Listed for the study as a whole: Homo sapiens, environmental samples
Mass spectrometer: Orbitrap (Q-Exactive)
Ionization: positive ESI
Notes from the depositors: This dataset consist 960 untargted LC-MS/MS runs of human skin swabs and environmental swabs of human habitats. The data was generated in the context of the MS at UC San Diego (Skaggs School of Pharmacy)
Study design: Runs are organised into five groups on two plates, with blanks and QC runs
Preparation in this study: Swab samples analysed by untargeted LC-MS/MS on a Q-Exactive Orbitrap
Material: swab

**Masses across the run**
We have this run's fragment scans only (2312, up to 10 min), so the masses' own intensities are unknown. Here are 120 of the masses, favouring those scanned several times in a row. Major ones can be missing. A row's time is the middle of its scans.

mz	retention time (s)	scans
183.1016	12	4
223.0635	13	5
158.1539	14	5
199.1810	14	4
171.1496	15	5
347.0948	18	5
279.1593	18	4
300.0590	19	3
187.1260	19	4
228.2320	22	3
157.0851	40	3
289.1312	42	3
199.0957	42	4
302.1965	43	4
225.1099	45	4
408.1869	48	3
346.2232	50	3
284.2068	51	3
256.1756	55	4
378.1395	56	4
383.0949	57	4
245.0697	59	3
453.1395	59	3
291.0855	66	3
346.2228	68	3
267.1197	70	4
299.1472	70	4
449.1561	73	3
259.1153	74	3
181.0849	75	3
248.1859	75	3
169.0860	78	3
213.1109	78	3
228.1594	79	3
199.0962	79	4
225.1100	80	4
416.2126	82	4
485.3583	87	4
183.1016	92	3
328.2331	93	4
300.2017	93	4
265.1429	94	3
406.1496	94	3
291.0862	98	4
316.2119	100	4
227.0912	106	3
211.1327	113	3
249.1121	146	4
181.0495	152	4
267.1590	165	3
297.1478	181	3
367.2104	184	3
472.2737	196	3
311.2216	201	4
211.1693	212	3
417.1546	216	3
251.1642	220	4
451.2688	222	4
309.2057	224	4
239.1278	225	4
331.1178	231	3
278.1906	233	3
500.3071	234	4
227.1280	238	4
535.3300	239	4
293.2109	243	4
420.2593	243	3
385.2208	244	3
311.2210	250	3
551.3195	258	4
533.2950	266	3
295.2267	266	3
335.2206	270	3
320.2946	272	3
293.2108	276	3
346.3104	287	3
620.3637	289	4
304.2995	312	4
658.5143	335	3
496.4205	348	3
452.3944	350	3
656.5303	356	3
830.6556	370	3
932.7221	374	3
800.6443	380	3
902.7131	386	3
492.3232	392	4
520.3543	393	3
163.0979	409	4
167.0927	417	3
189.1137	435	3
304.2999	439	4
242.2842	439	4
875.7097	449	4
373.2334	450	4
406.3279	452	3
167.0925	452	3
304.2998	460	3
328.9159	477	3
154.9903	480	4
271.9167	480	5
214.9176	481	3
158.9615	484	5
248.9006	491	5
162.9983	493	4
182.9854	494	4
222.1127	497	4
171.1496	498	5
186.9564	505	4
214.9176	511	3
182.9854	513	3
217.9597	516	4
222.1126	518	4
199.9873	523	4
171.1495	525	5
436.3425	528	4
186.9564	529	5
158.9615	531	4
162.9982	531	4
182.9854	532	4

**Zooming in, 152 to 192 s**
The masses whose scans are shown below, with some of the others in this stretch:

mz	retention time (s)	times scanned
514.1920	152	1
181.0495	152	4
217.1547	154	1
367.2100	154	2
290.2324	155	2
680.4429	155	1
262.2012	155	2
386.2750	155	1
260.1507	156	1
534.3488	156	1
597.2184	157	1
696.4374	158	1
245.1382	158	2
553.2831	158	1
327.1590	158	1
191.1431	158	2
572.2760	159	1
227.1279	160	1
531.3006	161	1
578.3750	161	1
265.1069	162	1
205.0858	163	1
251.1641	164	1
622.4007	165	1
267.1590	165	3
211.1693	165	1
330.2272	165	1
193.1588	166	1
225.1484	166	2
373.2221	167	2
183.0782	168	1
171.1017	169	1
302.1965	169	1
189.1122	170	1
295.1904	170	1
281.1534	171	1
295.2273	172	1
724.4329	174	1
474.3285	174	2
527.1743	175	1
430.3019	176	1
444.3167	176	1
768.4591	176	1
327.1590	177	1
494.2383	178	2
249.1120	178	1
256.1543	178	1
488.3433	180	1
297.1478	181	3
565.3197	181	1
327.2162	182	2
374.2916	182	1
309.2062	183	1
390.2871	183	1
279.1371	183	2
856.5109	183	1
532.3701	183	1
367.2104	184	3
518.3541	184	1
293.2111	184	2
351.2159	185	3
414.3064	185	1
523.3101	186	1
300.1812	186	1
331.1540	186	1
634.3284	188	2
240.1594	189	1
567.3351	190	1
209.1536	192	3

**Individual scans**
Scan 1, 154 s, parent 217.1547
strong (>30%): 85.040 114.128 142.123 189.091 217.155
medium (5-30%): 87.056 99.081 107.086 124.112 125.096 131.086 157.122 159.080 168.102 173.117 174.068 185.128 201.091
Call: Ion formula probably C10H21N2O3+. (p = 0.81).
Assigned peaks: 217.155 = precursor; 185.128 = C9H17N2O2+; 173.117 = C9H17O3+; 168.102 = C9H14NO2+; 157.122 = C9H17O2+; 142.123 = C8H16NO+; 125.096 = C8H13O+; 124.112 = C8H14N+; 114.128 = C7H16N+; 107.086 = C8H11+; 99.081 = C6H11O+; 87.056 = C3H7N2O+; 85.040 = C3H5N2O+

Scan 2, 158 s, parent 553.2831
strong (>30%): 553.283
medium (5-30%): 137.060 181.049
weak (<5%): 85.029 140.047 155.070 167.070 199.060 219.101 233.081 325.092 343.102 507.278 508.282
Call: Ion formula probably C23H46NaO13+. This ion alone may not settle the call. (p = 0.70).
Assigned peaks: 553.283 = precursor; 507.278 = C22H44NaO11+; 219.101 = C13H15O3+; 199.060 = C9H11O5+; 181.049 = C9H9O4+; 155.070 = C8H11O3+; 137.060 = C8H9O2+

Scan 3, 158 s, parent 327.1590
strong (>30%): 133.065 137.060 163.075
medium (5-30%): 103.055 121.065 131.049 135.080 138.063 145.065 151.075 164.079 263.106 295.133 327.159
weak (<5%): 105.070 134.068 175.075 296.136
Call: The ion is C20H23O4+. (p = 1.00).
Assigned peaks: 327.159 = precursor; 295.133 = C19H19O3+; 263.106 = C18H15O2+; 163.075 = C10H11O2+; 151.075 = C9H11O2+; 145.065 = C10H9O+; 137.060 = C8H9O2+; 135.080 = C9H11O+; 133.065 = C9H9O+; 131.049 = C9H7O+; 121.065 = C8H9O+; 103.055 = C8H7+

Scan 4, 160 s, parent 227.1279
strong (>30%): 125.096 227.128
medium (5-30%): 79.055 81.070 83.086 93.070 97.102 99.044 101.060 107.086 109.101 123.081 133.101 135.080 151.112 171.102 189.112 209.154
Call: The ion is C12H19O4+. (p = 1.00).
Assigned peaks: 227.128 = precursor; 189.112 = C9H17O4+; 171.102 = C9H15O3+; 151.112 = C10H15O+; 135.080 = C9H11O+; 125.096 = C8H13O+; 123.081 = C8H11O+; 109.101 = C8H13+; 107.086 = C8H11+; 101.060 = C5H9O2+; 99.044 = C5H7O2+; 97.102 = C7H13+; 93.070 = C7H9+; 83.086 = C6H11+; 81.070 = C6H9+; 79.055 = C6H7+

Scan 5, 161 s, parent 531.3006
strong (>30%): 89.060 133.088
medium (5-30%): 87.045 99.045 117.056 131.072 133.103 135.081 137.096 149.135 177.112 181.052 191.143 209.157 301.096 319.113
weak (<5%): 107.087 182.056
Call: C23H47O13+; most likely C23H46O13 as [M+H]+. No structure assigned. A better scan would help confirm this. (p = 0.89).
Assigned peaks: 191.143 = C13H19O+; 177.112 = C8H17O4+; 137.096 = C9H13O+; 135.081 = C9H11O+; 99.045 = C5H7O2+; 89.060 = C4H9O2+; 87.045 = C4H7O2+
Structure candidates for C23H46O13 [M+H]+, most likely first: O=C(O)CCOCCOCCOCCOCCOCCOCCOCCOCCOCCOCCO, p=0.21; COC(=O)COCCOCCOCCOCCOCCOCCOCCOCCOCCOCCO, p=0.20; not listed, p=0.59

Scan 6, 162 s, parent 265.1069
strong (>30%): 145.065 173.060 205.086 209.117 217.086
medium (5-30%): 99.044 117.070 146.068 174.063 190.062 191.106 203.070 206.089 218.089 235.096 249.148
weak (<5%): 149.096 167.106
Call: The ion is C14H17O5+. (p = 1.00).
Assigned peaks: 235.096 = C13H15O4+; 217.086 = C13H13O3+; 209.117 = C12H17O3+; 205.086 = C12H13O3+; 203.070 = C12H11O3+; 191.106 = C12H15O2+; 190.062 = C11H10O3+•; 173.060 = C11H9O2+; 167.106 = C10H15O2+; 149.096 = C10H13O+; 145.065 = C10H9O+; 117.070 = C9H9+; 99.044 = C5H7O2+

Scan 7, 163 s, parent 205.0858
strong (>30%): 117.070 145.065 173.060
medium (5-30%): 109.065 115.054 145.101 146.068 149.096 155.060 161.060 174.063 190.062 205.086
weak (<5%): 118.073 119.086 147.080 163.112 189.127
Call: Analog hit: Sinapyl alcohol | COc1cc(C=CCO)cc(OC)c1O | [M+H-H2O]+ | delta +12.0000 | +C. 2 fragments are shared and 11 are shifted. That gives C12H13O3+. The link is tentative.
Assigned peaks: 205.086 = precursor; 190.062 = C11H10O3+•; 173.060 = C11H9O2+; 161.060 = C10H9O2+; 147.080 = C10H11O+; 145.065 = C10H9O+; 119.086 = C9H11+; 117.070 = C9H9+; 115.054 = C9H7+; 109.065 = C7H9O+

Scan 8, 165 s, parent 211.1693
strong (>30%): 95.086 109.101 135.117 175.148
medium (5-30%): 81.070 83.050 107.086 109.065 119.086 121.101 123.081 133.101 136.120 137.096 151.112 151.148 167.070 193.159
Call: The ion is C13H23O2+. (p = 1.00).
Assigned peaks: 193.159 = C13H21O+; 175.148 = C13H19+; 151.148 = C11H19+; 151.112 = C10H15O+; 137.096 = C9H13O+; 135.117 = C10H15+; 123.081 = C8H11O+; 121.101 = C9H13+; 109.101 = C8H13+; 109.065 = C7H9O+; 107.086 = C8H11+; 95.086 = C7H11+; 83.050 = C5H7O+; 81.070 = C6H9+

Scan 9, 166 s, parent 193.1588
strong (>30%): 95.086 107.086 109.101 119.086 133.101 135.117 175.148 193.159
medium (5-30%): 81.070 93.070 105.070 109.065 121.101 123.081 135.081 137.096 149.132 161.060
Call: The ion is C13H21O+. (p = 1.00).
Assigned peaks: 193.159 = precursor; 175.148 = C13H19+; 149.132 = C11H17+; 137.096 = C9H13O+; 135.117 = C10H15+; 135.081 = C9H11O+; 123.081 = C8H11O+; 121.101 = C9H13+; 119.086 = C9H11+; 109.101 = C8H13+; 109.065 = C7H9O+; 107.086 = C8H11+; 105.070 = C8H9+; 95.086 = C7H11+; 93.070 = C7H9+; 81.070 = C6H9+

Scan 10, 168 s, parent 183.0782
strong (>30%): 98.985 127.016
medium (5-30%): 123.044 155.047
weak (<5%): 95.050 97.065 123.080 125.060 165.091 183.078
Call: C6H15O4P, seen as [M+H]+; assigned to Triethyl phosphate, CCOP(=O)(OCC)OCC. (p = 0.97). Class: Organic phosphoric acids and derivatives.
Assigned peaks: 183.078 = precursor; 155.047 = C4H12O4P+; 127.016 = C2H8O4P+; 98.985 = H4O4P+
Structure candidates for C6H15O4P [M+H]+, most likely first: Triethyl phosphate, CCOP(=O)(OCC)OCC, p=0.97; not listed, p=0.03

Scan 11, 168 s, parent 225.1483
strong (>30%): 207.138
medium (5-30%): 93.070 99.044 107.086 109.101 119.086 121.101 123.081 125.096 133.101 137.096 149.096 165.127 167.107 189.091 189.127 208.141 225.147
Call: C13H21O3+; most likely C13H20O3 as [M+H]+. No structure assigned. (p = 0.91).
Assigned peaks: 225.147 = precursor; 207.138 = C13H19O2+; 189.127 = C13H17O+; 167.107 = C10H15O2+; 165.127 = C11H17O+; 149.096 = C10H13O+; 137.096 = C9H13O+; 125.096 = C8H13O+; 123.081 = C8H11O+; 121.101 = C9H13+; 119.086 = C9H11+; 109.101 = C8H13+; 107.086 = C8H11+; 99.044 = C5H7O2+; 93.070 = C7H9+

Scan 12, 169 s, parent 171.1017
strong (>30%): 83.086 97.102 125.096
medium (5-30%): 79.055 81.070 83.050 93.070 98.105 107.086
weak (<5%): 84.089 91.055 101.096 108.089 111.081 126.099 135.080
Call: The ion is C9H15O3+. (p = 1.00).
Assigned peaks: 125.096 = C8H13O+; 107.086 = C8H11+; 97.102 = C7H13+; 93.070 = C7H9+; 83.086 = C6H11+; 83.050 = C5H7O+; 81.070 = C6H9+; 79.055 = C6H7+

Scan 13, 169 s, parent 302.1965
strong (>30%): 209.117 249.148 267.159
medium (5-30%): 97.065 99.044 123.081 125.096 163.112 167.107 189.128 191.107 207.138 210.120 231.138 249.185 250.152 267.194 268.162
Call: C15H28NO5+; most likely C15H24O5 as [M+NH4]+. No structure assigned. (p = 0.98).
Assigned peaks: 267.159 = C15H23O4+; 249.148 = C15H21O3+; 231.138 = C15H19O2+; 209.117 = C12H17O3+; 207.138 = C13H19O2+; 191.107 = C12H15O2+; 189.128 = C13H17O+; 167.107 = C10H15O2+; 163.112 = C11H15O+; 125.096 = C8H13O+; 123.081 = C8H11O+; 99.044 = C5H7O2+; 97.065 = C6H9O+

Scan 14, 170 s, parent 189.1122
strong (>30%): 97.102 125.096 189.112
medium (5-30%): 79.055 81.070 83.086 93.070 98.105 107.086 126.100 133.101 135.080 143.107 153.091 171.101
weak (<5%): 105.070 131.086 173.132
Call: C9H17O4+; most likely C9H16O4 as [M+H]+. No structure assigned. (p = 0.95). Class: Fatty Acyls.
Assigned peaks: 189.112 = precursor; 171.101 = C9H15O3+; 153.091 = C9H13O2+; 143.107 = C8H15O2+; 135.080 = C9H11O+; 125.096 = C8H13O+; 107.086 = C8H11+; 105.070 = C8H9+; 97.102 = C7H13+; 93.070 = C7H9+; 83.086 = C6H11+; 81.070 = C6H9+; 79.055 = C6H7+
Structure candidates for C9H16O4 [M+H]+, most likely first: Azelaic acid, O=C(O)CCCCCCCC(=O)O, p=0.50; 3-ethylheptanedioic acid, CCC(CCCC(=O)O)CC(=O)O, p=0.03; 3,4-dimethylheptanedioic acid, CC(CCC(=O)O)C(C)CC(=O)O, p=0.03; not listed, p=0.44

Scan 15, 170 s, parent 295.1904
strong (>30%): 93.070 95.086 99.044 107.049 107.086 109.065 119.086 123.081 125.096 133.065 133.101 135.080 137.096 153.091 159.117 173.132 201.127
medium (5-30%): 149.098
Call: C17H27O4+; most likely C17H26O4 as [M+H]+. No structure assigned. (p = 0.98).
Assigned peaks: 201.127 = C14H17O+; 173.132 = C13H17+; 159.117 = C12H15+; 153.091 = C9H13O2+; 137.096 = C9H13O+; 135.080 = C9H11O+; 133.065 = C9H9O+; 125.096 = C8H13O+; 123.081 = C8H11O+; 119.086 = C9H11+; 109.065 = C7H9O+; 107.086 = C8H11+; 107.049 = C7H7O+; 99.044 = C5H7O2+; 95.086 = C7H11+; 93.070 = C7H9+

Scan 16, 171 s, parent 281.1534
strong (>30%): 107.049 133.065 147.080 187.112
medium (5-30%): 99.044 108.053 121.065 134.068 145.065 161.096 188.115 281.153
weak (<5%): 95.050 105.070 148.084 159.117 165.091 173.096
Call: The ion is C19H21O2+. (p = 0.98).
Assigned peaks: 281.153 = precursor; 187.112 = C13H15O+; 161.096 = C11H13O+; 147.080 = C10H11O+; 145.065 = C10H9O+; 133.065 = C9H9O+; 121.065 = C8H9O+; 107.049 = C7H7O+; 99.044 = C5H7O2+

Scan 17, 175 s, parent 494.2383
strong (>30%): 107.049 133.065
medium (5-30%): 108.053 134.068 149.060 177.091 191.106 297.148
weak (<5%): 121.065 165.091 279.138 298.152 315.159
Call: Neutral formula C25H32O9 ([M+NH4]+); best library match 1,7-bis(4-hydroxyphenyl)-5-[(2R,3R,4S,5S,6R)-3,4,5-trihydroxy-6-(hydroxymethyl)oxan-2-yl]oxyheptan-3-one, SMILES C(CCc1ccc(O)cc1)(CC(=O)CCc1ccc(O)cc1)OC1OC(CO)C(O)C(O)C1O. Isomers are not excluded. Class: Diarylheptanoids.
Assigned peaks: 315.159 = C19H23O4+; 297.148 = C19H21O3+; 191.106 = C12H15O2+; 177.091 = C11H13O2+; 165.091 = C10H13O2+; 149.060 = C9H9O2+; 133.065 = C9H9O+; 121.065 = C8H9O+; 107.049 = C7H7O+

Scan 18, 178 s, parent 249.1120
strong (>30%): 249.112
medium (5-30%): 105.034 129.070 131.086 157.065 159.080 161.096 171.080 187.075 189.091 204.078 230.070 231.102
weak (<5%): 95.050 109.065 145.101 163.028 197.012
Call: The ion is C14H17O4+. (p = 1.00).
Assigned peaks: 249.112 = precursor; 231.102 = C14H15O3+; 204.078 = C12H12O3+•; 189.091 = C12H13O2+; 187.075 = C12H11O2+; 171.080 = C12H11O+; 161.096 = C11H13O+; 159.080 = C11H11O+; 157.065 = C11H9O+; 145.101 = C11H13+; 131.086 = C10H11+; 129.070 = C10H9+; 109.065 = C7H9O+; 105.034 = C7H5O+; 95.050 = C6H7O+

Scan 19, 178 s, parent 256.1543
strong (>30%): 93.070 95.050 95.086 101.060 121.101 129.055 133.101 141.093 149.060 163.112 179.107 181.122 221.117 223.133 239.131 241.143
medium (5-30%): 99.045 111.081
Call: The ion is C13H22NO4+. (p = 0.99).
Assigned peaks: 221.117 = C13H17O3+; 181.122 = C11H17O2+; 179.107 = C11H15O2+; 163.112 = C11H15O+; 129.055 = C6H9O3+; 121.101 = C9H13+; 111.081 = C7H11O+; 101.060 = C5H9O2+; 99.045 = C5H7O2+; 95.086 = C7H11+; 95.050 = C6H7O+; 93.070 = C7H9+

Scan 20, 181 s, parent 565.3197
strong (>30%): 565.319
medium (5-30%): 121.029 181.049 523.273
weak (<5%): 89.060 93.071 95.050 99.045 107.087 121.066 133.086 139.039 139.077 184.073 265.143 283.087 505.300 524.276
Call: C25H50NaO12+; most likely C25H50O12 as [M+Na]+. No structure assigned. (p = 0.85). Class: Organooxygen compounds. This ion alone may not settle the call.
Assigned peaks: 565.319 = precursor; 523.273 = C22H44NaO12+; 505.300 = C23H46NaO10+; 265.143 = C15H21O4+; 181.049 = C9H9O4+; 139.039 = C7H7O3+; 121.029 = C7H5O2+; 95.050 = C6H7O+; 89.060 = C4H9O2+

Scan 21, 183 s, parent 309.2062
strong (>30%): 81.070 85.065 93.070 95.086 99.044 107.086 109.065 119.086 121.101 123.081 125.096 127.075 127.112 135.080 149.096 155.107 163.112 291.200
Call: The ion is C18H29O4+. (p = 1.00).
Assigned peaks: 163.112 = C11H15O+; 155.107 = C9H15O2+; 149.096 = C10H13O+; 135.080 = C9H11O+; 127.112 = C8H15O+; 127.075 = C7H11O2+; 125.096 = C8H13O+; 123.081 = C8H11O+; 121.101 = C9H13+; 119.086 = C9H11+; 109.065 = C7H9O+; 107.086 = C8H11+; 99.044 = C5H7O2+; 95.086 = C7H11+; 93.070 = C7H9+; 85.065 = C5H9O+; 81.070 = C6H9+

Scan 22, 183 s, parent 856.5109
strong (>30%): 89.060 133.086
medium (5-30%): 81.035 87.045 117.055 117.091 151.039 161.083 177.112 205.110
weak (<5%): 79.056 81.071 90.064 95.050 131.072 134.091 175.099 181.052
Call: Fragments with one fitting formula: 117.091 C6H13O2+, 117.055 C5H9O3+, 89.060 C4H9O2+, 87.045 C4H7O2+. No confident formula. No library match.

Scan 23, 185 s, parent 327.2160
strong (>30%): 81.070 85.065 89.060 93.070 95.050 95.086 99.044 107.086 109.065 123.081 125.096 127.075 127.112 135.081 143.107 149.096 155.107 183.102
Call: C18H31O5+; most likely C18H30O5 as [M+H]+. No structure assigned. (p = 0.75).
Assigned peaks: 183.102 = C10H15O3+; 155.107 = C9H15O2+; 149.096 = C10H13O+; 143.107 = C8H15O2+; 135.081 = C9H11O+; 127.112 = C8H15O+; 127.075 = C7H11O2+; 125.096 = C8H13O+; 123.081 = C8H11O+; 109.065 = C7H9O+; 107.086 = C8H11+; 99.044 = C5H7O2+; 95.086 = C7H11+; 95.050 = C6H7O+; 93.070 = C7H9+; 85.065 = C5H9O+; 81.070 = C6H9+

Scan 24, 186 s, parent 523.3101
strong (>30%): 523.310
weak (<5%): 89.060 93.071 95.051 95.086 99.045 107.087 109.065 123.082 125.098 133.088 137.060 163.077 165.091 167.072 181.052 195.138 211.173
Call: The ion is C23H48NaO11+. This ion alone may not settle the call.

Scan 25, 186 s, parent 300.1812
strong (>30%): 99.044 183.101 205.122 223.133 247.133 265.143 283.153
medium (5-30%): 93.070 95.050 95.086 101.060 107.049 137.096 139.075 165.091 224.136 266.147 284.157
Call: C15H26NO5+; most likely C15H22O5 as [M+NH4]+. No structure assigned. (p = 0.98).
Assigned peaks: 283.153 = C15H23O5+; 265.143 = C15H21O4+; 247.133 = C15H19O3+; 223.133 = C13H19O3+; 205.122 = C13H17O2+; 183.101 = C10H15O3+; 165.091 = C10H13O2+; 139.075 = C8H11O2+; 137.096 = C9H13O+; 107.049 = C7H7O+; 101.060 = C5H9O2+; 99.044 = C5H7O2+; 95.086 = C7H11+; 95.050 = C6H7O+; 93.070 = C7H9+

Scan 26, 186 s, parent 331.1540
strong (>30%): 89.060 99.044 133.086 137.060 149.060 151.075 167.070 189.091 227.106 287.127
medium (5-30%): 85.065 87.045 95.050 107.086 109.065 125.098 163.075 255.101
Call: C19H23O5+; most likely C19H22O5 as [M+H]+. No structure assigned. (p = 0.90).
Assigned peaks: 287.127 = C17H19O4+; 255.101 = C16H15O3+; 227.106 = C15H15O2+; 189.091 = C12H13O2+; 167.070 = C9H11O3+; 163.075 = C10H11O2+; 151.075 = C9H11O2+; 149.060 = C9H9O2+; 137.060 = C8H9O2+; 109.065 = C7H9O+; 107.086 = C8H11+; 99.044 = C5H7O2+; 95.050 = C6H7O+; 87.045 = C4H7O2+; 85.065 = C5H9O+

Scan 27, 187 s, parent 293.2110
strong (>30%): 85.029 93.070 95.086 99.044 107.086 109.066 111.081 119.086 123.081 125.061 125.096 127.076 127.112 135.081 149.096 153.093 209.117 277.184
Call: The ion is C18H29O3+. (p = 1.00).
Assigned peaks: 209.117 = C12H17O3+; 149.096 = C10H13O+; 135.081 = C9H11O+; 127.112 = C8H15O+; 127.076 = C7H11O2+; 125.096 = C8H13O+; 123.081 = C8H11O+; 119.086 = C9H11+; 111.081 = C7H11O+; 107.086 = C8H11+; 99.044 = C5H7O2+; 95.086 = C7H11+; 93.070 = C7H9+; 85.029 = C4H5O2+

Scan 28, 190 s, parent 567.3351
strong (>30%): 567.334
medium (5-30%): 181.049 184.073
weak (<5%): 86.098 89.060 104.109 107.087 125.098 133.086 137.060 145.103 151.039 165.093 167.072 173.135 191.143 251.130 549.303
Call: Fragments with one fitting formula: 89.060 C4H9O2+. No confident formula. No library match.

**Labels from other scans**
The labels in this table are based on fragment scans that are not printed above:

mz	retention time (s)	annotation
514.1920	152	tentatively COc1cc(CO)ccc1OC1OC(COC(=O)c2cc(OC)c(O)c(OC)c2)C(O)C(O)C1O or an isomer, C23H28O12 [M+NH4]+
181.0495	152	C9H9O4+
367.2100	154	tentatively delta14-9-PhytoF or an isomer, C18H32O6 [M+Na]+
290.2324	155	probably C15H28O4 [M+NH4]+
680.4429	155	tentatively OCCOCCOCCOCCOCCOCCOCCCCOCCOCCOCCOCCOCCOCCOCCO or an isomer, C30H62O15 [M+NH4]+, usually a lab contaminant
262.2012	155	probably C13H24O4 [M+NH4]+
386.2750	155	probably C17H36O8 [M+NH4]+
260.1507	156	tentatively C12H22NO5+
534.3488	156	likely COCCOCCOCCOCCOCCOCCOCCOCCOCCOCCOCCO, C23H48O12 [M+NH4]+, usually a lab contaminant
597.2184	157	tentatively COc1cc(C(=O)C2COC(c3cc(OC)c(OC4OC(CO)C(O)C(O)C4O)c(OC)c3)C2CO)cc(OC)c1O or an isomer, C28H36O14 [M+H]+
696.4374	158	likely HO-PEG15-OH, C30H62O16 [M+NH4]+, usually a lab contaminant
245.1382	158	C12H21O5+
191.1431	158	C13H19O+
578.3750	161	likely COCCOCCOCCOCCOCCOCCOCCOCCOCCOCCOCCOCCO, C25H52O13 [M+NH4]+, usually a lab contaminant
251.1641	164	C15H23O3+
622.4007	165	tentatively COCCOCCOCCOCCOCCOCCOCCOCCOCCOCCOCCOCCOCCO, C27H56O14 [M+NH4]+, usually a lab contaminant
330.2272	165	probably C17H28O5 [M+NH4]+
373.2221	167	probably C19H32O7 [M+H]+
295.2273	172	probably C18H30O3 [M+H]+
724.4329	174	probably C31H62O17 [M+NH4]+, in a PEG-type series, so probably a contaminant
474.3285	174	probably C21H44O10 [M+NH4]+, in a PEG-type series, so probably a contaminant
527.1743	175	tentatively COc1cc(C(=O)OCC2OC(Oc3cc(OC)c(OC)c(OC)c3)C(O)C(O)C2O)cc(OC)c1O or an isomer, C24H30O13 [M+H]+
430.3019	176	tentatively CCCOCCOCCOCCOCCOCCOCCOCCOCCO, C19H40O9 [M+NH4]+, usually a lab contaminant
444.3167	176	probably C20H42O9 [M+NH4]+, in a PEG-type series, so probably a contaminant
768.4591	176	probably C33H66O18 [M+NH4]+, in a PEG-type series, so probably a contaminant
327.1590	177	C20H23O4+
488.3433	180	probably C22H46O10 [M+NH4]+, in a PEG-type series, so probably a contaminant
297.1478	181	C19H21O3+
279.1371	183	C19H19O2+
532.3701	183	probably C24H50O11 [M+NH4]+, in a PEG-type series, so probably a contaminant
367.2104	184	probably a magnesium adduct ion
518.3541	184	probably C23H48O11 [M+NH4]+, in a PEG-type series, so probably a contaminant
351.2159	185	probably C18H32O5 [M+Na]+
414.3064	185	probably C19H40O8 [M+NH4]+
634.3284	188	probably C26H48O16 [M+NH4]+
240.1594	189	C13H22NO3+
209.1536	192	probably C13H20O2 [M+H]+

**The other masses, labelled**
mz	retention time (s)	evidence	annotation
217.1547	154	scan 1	tentatively C10H21N2O3+
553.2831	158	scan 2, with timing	probably [M+Na]+ of the molecule that gives 531.3006 (C23H46O13)
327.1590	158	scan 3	C20H23O4+
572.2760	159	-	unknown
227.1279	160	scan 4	C12H19O4+
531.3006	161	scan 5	probably C23H46O13 [M+H]+
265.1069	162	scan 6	C14H17O5+
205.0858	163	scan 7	C12H13O3+
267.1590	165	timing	probably [M+H-H2O]+ of the molecule that gives 302.1965 (C15H24O5)
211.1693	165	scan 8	C13H23O2+
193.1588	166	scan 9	C13H21O+
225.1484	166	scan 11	probably C13H20O3 [M+H]+
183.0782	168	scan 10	Triethyl phosphate, C6H15O4P [M+H]+, usually a lab contaminant
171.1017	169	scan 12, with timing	probably [M+H-H2O]+ of the molecule that gives 189.1122 (C9H16O4)
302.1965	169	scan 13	probably C15H24O5 [M+NH4]+
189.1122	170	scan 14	probably C9H16O4 [M+H]+
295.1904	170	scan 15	probably C17H26O4 [M+H]+
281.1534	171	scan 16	C19H21O2+
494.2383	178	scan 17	putatively 1,7-bis(4-hydroxyphenyl)-5-[(2R,3R,4S,5S,6R)-3,4,5-trihydroxy-6-(hydroxymethyl)oxan-2-yl]oxyheptan-3-one or an isomer, C25H32O9 [M+NH4]+
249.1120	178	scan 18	C14H17O4+
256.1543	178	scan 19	C13H22NO4+
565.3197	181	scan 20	probably C25H50O12 [M+Na]+
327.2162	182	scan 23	probably C18H30O5 [M+H]+
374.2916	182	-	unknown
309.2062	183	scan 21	C18H29O4+
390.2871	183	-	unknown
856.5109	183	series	likely a PEG-type polymer or detergent, one of a series with steps of C2H4O
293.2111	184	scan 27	C18H29O3+
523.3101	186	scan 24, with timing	probably [M+Na]+ of the molecule that gives 518.3541 (C23H48O11), in a PEG-type series, so probably a contaminant
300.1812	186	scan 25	probably C15H22O5 [M+NH4]+
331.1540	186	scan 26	probably C19H22O5 [M+H]+
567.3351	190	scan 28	unknown

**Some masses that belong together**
- At 161 s, 2 masses probably come from one molecule, C23H46O13: 531.3006 [M+H]+ and 553.2831 [M+Na]+.
- At 169 s, 2 masses probably come from one molecule, C15H24O5: 302.1965 [M+NH4]+ and 267.1590 [M+H-H2O]+.
- At 170 s, 2 masses probably come from one molecule, C9H16O4: 189.1122 [M+H]+ and 171.1017 [M+H-H2O]+.
- At 184 s, 2 masses probably come from one molecule, C23H48O11, in a PEG-type series, so probably a contaminant: 518.3541 [M+NH4]+ and 523.3101 [M+Na]+.